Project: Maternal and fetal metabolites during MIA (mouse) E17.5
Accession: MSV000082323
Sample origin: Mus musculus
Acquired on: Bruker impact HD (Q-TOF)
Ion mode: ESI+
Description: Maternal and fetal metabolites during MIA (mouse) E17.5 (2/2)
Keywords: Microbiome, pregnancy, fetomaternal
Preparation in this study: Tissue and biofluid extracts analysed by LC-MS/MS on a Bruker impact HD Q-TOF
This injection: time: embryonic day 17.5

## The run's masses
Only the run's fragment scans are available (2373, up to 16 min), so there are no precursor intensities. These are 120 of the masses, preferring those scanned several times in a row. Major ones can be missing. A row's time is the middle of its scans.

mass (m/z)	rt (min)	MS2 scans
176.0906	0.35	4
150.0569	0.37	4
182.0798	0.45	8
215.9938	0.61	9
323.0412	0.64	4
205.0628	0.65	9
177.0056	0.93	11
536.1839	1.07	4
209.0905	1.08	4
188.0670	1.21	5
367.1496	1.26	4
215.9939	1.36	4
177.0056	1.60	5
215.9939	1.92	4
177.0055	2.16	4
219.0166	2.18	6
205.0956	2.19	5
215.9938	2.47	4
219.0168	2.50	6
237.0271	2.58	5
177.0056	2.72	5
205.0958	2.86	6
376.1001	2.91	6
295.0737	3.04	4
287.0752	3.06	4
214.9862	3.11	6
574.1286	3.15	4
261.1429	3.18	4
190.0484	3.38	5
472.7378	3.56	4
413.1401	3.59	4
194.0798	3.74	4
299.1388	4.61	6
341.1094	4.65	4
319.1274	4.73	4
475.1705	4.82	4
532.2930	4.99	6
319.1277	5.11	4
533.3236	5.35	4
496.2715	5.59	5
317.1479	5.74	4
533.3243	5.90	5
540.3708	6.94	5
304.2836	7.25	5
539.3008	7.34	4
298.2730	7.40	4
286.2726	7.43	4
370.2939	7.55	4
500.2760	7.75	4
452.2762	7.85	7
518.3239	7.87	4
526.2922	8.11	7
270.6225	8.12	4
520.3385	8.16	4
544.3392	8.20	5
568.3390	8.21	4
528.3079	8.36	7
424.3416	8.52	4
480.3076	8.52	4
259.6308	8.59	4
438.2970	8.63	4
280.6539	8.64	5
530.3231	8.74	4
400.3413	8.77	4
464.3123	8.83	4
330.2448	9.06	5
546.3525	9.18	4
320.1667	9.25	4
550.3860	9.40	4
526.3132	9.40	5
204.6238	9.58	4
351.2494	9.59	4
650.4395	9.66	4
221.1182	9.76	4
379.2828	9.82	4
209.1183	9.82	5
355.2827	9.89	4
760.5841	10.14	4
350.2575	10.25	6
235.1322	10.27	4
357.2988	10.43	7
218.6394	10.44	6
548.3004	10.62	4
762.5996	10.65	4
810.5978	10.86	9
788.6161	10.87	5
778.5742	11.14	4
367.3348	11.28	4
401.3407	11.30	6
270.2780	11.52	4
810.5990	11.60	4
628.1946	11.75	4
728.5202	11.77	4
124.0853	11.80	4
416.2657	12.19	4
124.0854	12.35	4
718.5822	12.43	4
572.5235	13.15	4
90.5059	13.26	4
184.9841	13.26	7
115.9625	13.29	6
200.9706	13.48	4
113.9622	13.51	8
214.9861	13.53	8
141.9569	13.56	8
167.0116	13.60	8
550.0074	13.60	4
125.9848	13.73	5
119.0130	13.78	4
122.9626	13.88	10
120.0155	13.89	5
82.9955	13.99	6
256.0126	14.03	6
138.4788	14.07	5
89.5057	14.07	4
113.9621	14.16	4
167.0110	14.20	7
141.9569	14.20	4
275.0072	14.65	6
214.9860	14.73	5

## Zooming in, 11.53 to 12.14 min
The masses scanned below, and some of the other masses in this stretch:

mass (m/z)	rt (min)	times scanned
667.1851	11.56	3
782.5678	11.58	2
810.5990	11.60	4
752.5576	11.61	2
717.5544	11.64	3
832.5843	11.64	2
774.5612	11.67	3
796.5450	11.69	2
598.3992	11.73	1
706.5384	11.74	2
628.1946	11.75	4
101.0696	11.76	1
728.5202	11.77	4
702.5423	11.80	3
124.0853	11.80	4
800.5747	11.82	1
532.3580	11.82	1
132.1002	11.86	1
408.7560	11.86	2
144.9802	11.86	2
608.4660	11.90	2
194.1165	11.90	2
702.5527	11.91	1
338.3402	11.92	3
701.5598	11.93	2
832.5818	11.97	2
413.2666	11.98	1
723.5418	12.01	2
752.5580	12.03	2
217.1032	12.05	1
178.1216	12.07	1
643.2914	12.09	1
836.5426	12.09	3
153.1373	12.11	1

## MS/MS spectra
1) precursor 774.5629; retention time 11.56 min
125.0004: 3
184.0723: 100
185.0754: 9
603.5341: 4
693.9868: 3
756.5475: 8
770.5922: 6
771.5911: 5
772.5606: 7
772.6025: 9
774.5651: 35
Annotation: Likely formula C42H80NO9P ([M+H]+, ion C42H81NO9P+). Class: Glycerophospholipids. This scan alone may not settle the call.
Fragment ions: m/z 184.0723 C5H15NO4P+; m/z 756.5475 C42H79NO8P+; m/z 774.5651 C42H81NO9P+ (precursor)

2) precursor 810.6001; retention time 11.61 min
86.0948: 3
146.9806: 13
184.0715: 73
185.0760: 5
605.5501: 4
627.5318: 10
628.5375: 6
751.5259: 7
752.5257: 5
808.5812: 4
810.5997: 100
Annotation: Level 3: C44H86NO8P | [M+Na]+ | PC 36:1 or isomer. Compound class: phosphatidylcholine.
Fragment ions: m/z 146.9806 C2H5NaO4P+; m/z 810.5997 C44H86NNaO8P+ (precursor)

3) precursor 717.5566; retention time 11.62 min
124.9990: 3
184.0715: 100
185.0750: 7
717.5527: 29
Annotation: Ion formula probably C39H78N2O7P+.
Fragment ions: m/z 184.0715 C5H15NO4P+; m/z 717.5527 C39H78N2O7P+ (precursor)

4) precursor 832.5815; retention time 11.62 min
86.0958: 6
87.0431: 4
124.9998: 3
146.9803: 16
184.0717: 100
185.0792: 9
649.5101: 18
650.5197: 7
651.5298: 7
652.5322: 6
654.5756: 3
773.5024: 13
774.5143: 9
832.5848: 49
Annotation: Appears at about the same time as scan 2, and together they fit one molecule, C44H86NO8P, as [M+Na]+ there and [M+2Na-H]+ here. Going by this scan only: Ion formula probably C46H84NNaO8P+. Class: Glycerophospholipids.
Fragment ions: m/z 86.0958 C5H12N+; m/z 87.0431 C4H7O2+; m/z 146.9803 C2H5NaO4P+; m/z 185.0792 C9H13O4+; m/z 652.5322 C37H76NNaO4P+; m/z 773.5024 C43H75NaO8P+; m/z 832.5848 C46H84NNaO8P+ (precursor)

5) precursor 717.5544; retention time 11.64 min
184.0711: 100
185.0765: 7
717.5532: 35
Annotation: Ion formula probably C39H78N2O7P+.
Fragment ions: m/z 184.0711 C5H15NO4P+; m/z 717.5532 C39H78N2O7P+ (precursor)

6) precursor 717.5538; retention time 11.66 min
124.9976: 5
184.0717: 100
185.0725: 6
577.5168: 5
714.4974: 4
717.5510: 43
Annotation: Ion formula probably C39H78N2O7P+.
Fragment ions: m/z 184.0717 C5H15NO4P+; m/z 717.5510 C39H78N2O7P+ (precursor)

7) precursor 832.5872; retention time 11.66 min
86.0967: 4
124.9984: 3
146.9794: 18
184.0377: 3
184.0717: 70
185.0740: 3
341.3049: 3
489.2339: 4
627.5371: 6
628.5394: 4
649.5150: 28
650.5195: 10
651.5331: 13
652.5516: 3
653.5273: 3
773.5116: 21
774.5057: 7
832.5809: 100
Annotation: Elutes with scan 2, and the two masses fit one molecule, C44H86NO8P, as [M+Na]+ there and [M+2Na-H]+ here. From this scan alone: Ion formula probably C46H84NNaO8P+. Class: Glycerophospholipids.
Fragment ions: m/z 86.0967 C5H12N+; m/z 146.9794 C2H5NaO4P+; m/z 184.0377 C11H6NO2+; m/z 489.2339 C25H39NaO6P+; m/z 627.5371 C36H77NaO4P+; m/z 651.5331 C43H71O4+; m/z 832.5809 C46H84NNaO8P+ (precursor)

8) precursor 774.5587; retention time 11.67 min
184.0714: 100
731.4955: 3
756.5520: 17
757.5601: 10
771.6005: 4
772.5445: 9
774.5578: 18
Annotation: Likely formula C42H80NO9P ([M+H]+, ion C42H81NO9P+). Class: Glycerophospholipids.
Fragment ions: m/z 184.0714 C5H15NO4P+; m/z 756.5520 C42H79NO8P+; m/z 774.5578 C42H81NO9P+ (precursor)

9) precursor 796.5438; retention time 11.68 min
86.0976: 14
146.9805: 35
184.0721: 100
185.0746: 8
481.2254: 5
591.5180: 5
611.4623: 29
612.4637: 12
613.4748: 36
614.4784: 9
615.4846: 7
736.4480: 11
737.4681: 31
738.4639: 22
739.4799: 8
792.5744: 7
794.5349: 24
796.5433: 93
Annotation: Comes out with scan 1, and together they fit one molecule, C42H80NO9P, as [M+H]+ there and [M+Na]+ here. That would make the ion C42H80NNaO9P+.
Fragment ions: m/z 146.9805 C2H5NaO4P+; m/z 737.4681 C39H71NaO9P+; m/z 738.4639 C38H70NNaO9P+; m/z 739.4799 C39H73NaO9P+; m/z 796.5433 C42H80NNaO9P+ (precursor)

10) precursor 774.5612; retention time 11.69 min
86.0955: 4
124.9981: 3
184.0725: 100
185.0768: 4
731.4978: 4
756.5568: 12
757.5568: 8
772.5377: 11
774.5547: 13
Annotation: Likely formula C42H80NO9P ([M+H]+, ion C42H81NO9P+). Class: Glycerophospholipids.
Fragment ions: m/z 184.0725 C5H15NO4P+; m/z 774.5547 C42H81NO9P+ (precursor)

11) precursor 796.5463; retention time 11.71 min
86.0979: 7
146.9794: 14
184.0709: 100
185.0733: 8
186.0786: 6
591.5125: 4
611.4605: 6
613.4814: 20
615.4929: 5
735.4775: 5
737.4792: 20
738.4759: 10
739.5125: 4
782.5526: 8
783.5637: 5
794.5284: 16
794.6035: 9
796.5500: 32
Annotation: Elutes with scan 1, and the two masses fit one molecule, C42H80NO9P, as [M+H]+ there and [M+Na]+ here. Going by this scan only: Likely the lipid PC 36:5;O (C44H78NO9P, [M+H]+). This scan alone may not settle the call.
Fragment ions: m/z 146.9794 C3HNO6+•; m/z 184.0709 C5H15NO4P+; m/z 615.4929 C39H67O5+; m/z 738.4759 C41H71O9P+•; m/z 796.5500 C44H79NO9P+ (precursor)

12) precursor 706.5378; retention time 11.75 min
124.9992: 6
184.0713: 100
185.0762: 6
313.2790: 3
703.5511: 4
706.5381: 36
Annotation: Level 3: PC 30:0 | C38H76NO8P | [M+H]+.
Fragment ions: m/z 124.9992 C2H6O4P+; m/z 184.0713 C5H15NO4P+; m/z 706.5381 C38H77NO8P+ (precursor)

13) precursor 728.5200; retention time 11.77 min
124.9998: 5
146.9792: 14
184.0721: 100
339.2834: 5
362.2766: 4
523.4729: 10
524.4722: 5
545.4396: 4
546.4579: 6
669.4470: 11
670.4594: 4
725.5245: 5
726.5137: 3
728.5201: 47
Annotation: Elutes with scan 12, and together they fit one molecule, C38H76NO8P, as [M+H]+ there and [M+Na]+ here. That would make the ion C38H76NNaO8P+.
Fragment ions: m/z 339.2834 C19H40NaO3+; m/z 728.5201 C38H76NNaO8P+ (precursor)

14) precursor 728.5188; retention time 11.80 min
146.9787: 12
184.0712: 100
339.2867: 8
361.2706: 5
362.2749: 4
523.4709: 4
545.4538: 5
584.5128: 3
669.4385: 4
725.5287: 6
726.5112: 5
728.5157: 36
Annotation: Comes out with scan 12, and the two masses fit one molecule, C38H76NO8P, as [M+H]+ there and [M+Na]+ here. So this ion is probably C38H76NNaO8P+.
Fragment ions: m/z 669.4385 C35H67NaO8P+; m/z 728.5157 C38H76NNaO8P+ (precursor)

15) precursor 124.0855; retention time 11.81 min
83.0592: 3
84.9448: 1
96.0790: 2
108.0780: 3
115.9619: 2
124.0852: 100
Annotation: Ion formula probably C6H10N3+. This scan alone may not settle the call.

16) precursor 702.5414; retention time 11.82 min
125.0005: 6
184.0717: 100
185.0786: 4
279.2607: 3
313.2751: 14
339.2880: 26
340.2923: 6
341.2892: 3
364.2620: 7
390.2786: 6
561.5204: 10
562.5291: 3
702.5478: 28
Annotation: Ion formula C39H77NO7P+; adduct and structure open. Class: Glycerophospholipids.
Fragment ions: m/z 184.0717 C5H15NO4P+; m/z 185.0786 C9H13O4+; m/z 313.2751 C22H35N+•; m/z 339.2880 C21H39O3+; m/z 364.2620 C25H34NO+; m/z 561.5204 C37H69O3+

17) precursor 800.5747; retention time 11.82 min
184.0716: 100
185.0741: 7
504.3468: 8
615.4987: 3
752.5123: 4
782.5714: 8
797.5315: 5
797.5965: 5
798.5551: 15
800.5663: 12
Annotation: Likely the lipid PC 36:3;O (C44H82NO9P, [M+H]+).
Fragment ions: m/z 184.0716 C5H15NO4P+; m/z 800.5663 C44H83NO9P+ (precursor)

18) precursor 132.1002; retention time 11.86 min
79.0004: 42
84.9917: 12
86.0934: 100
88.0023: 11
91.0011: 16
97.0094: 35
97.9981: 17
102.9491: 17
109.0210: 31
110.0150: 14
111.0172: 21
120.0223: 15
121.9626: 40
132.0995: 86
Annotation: Neutral losses: CH2O2 to 86.0934.

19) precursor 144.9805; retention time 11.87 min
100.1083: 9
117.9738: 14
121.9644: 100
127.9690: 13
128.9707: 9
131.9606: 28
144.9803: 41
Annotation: Likely inorganic or metal-containing ion.

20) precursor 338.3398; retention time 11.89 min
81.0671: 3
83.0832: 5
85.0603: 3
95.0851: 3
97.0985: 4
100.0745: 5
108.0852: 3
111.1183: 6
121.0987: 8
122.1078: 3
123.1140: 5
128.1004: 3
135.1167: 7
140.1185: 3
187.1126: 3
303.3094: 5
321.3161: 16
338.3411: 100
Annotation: Ion formula C22H44NO+; adduct and structure open.

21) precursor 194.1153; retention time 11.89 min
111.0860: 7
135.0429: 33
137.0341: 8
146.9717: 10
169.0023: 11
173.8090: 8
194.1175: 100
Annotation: Ion formula probably C11H16NO2+. This scan alone may not settle the call.

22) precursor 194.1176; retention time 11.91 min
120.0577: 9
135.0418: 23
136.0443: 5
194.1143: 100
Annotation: Ion formula probably C11H16NO2+. This scan alone may not settle the call.
Fragment ions: m/z 135.0418 C8H7O2+; m/z 194.1143 C11H16NO2+ (precursor)

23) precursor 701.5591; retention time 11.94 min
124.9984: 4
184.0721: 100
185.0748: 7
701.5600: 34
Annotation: sphingomyelin; SM 34:2;O2; C39H77N2O6P; [M+H]+.
Fragment ions: m/z 184.0721 C5H15NO4P+; m/z 701.5600 C39H78N2O6P+ (precursor)

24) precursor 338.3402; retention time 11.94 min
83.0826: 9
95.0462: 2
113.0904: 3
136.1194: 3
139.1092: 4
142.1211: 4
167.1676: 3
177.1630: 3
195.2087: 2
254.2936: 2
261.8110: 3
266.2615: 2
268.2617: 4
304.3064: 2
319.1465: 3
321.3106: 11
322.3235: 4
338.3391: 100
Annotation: A weak lead: FA 22:1 amide, C22H43NO, [M+H]+.

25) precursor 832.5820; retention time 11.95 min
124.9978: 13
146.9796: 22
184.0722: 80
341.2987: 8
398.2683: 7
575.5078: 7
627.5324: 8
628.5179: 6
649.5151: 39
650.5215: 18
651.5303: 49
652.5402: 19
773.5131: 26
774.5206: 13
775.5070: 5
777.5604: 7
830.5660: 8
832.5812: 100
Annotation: Likely the lipid PC 40:7 (C48H82NO8P, [M+H]+).
Fragment ions: m/z 124.9978 C2H6O4P+; m/z 184.0722 C5H15NO4P+; m/z 398.2683 C25H36NO3+; m/z 832.5812 C48H83NO8P+ (precursor)

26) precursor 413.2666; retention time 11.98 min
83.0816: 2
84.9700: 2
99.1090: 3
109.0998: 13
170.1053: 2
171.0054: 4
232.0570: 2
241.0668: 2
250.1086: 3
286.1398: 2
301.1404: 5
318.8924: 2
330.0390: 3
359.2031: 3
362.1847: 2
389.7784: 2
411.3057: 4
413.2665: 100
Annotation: Ion formula probably C26H37O4+.

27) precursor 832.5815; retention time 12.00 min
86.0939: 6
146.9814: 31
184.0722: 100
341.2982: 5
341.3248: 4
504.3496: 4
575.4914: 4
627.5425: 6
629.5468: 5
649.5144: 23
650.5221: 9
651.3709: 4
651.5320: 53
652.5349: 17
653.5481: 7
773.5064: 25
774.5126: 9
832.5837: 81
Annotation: A weak lead: PC 40:7, C48H82NO8P, [M+H]+.
Fragment ions: m/z 184.0722 C5H15NO4P+; m/z 629.5468 C41H73O4+; m/z 773.5064 C45H74O8P+

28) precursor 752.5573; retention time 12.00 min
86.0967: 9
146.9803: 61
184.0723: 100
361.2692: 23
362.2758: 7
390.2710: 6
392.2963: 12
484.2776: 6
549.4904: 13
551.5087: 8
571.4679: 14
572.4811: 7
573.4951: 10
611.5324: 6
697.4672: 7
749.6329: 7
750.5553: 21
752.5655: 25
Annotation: Ion formula probably C43H79NO7P+. Class: Glycerophospholipids.
Fragment ions: m/z 86.0967 C5H12N+; m/z 184.0723 C5H15NO4P+; m/z 361.2692 C23H37O3+; m/z 390.2710 C20H41NO4P+; m/z 484.2776 C25H43NO6P+; m/z 571.4679 C37H63O4+; m/z 611.5324 C41H71O3+

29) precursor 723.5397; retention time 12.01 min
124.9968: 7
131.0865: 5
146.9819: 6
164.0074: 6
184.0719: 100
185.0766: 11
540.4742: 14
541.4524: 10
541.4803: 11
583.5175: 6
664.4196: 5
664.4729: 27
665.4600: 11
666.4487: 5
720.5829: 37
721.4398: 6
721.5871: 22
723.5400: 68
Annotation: Elutes with scan 23, and together they fit one molecule, C39H77N2O6P, as [M+H]+ there and [M+Na]+ here. That would make the ion C39H77N2NaO6P+.
Fragment ions: m/z 124.9968 C4HN2O3+; m/z 146.9819 C4H4O4P+; m/z 164.0074 C2H8NNaO4P+; m/z 665.4600 C35H67N2NaO6P+; m/z 723.5400 C39H77N2NaO6P+ (precursor)

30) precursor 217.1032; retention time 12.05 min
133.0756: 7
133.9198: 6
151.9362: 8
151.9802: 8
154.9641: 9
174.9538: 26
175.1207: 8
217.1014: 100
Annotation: Likely inorganic or metal-containing ion. This scan alone may not settle the call.

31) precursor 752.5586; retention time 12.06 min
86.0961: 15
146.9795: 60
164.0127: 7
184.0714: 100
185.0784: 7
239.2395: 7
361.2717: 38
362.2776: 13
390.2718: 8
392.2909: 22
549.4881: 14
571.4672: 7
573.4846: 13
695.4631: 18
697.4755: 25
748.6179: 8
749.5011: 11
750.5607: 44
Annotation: Ion formula probably C43H79NO7P+. Class: Glycerophospholipids.
Fragment ions: m/z 86.0961 C5H12N+; m/z 184.0714 C5H15NO4P+; m/z 185.0784 C9H13O4+; m/z 361.2717 C23H37O3+; m/z 390.2718 C20H41NO4P+; m/z 549.4881 C38H63NO+•; m/z 571.4672 C37H63O4+; m/z 573.4846 C37H65O4+

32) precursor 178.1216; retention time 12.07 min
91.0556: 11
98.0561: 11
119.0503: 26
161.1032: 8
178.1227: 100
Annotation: Ion formula C11H16NO+; adduct and structure open.

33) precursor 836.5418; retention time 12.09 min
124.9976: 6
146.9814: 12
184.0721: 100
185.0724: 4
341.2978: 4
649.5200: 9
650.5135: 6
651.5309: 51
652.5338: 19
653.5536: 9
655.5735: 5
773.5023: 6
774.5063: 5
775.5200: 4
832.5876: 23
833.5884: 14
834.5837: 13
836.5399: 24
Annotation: Likely formula C46H78NO10P ([M+H]+, ion C46H79NO10P+). Class: Glycerophospholipids.
Fragment ions: m/z 124.9976 C2H6O4P+; m/z 184.0721 C5H15NO4P+; m/z 773.5023 C45H74O8P+; m/z 836.5399 C46H79NO10P+ (precursor)

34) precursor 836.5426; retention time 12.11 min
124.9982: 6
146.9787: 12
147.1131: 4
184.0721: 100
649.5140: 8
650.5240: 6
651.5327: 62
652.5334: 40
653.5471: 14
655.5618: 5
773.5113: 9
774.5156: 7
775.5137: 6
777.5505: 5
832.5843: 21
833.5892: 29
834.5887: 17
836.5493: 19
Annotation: Likely formula C46H78NO10P ([M+H]+, ion C46H79NO10P+).

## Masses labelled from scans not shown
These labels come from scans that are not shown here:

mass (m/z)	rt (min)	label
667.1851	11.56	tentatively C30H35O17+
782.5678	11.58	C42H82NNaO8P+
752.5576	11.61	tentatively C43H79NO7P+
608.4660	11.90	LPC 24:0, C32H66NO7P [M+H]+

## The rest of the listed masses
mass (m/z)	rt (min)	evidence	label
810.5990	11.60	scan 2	tentatively PC 36:1 or an isomer, C44H86NO8P [M+Na]+
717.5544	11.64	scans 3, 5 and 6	tentatively C39H78N2O7P+
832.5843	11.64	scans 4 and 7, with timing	tentatively C46H84NNaO8P+, though it may just be [M+2Na-H]+ of the molecule that gives 810.5990 (tentatively PC 36:1 or an isomer)
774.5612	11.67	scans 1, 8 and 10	probably C42H80NO9P [M+H]+
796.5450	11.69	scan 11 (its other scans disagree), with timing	likely PC 36:5;O, C44H78NO9P [M+H]+, though it may just be [M+Na]+ of the molecule that gives 774.5612 (C42H80NO9P)
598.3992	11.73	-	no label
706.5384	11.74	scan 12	PC 30:0, C38H76NO8P [M+H]+
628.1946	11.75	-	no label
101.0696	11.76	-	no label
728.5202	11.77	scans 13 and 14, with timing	probably [M+Na]+ of the molecule that gives 706.5384 (PC 30:0)
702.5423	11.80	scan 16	C39H77NO7P+
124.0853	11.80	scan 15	tentatively C6H10N3+
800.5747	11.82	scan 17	likely PC 36:3;O, C44H82NO9P [M+H]+
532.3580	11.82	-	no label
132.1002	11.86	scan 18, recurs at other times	no label (perhaps background, or a peak's tail)
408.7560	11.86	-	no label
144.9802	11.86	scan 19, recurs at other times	probably an inorganic or metal-containing ion (perhaps background, or a peak's tail)
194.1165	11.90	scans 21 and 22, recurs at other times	tentatively C11H16NO2+ (perhaps background, or a peak's tail)
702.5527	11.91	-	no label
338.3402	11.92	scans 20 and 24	tentatively FA 22:1 amide, C22H43NO [M+H]+, usually a lab contaminant
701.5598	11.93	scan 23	SM 34:2;O2, C39H77N2O6P [M+H]+
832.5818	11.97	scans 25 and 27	likely PC 40:7, C48H82NO8P [M+H]+
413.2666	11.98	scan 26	tentatively C26H37O4+
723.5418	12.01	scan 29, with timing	probably [M+Na]+ of the molecule that gives 701.5598 (SM 34:2;O2)
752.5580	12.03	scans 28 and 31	tentatively C43H79NO7P+
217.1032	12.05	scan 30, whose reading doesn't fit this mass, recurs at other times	no label (perhaps background, or a peak's tail)
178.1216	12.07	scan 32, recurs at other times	probably C11H16NO+ (perhaps background, or a peak's tail)
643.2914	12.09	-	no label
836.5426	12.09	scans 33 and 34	probably C46H78NO10P [M+H]+
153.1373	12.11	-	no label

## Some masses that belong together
- At 11.74 min, 2 masses probably come from one molecule, PC 30:0 (C38H76NO8P): 706.5384 [M+H]+ and 728.5202 [M+Na]+.
- At 11.93 min, 2 masses probably come from one molecule, SM 34:2;O2 (C39H77N2O6P): 701.5598 [M+H]+ and 723.5418 [M+Na]+.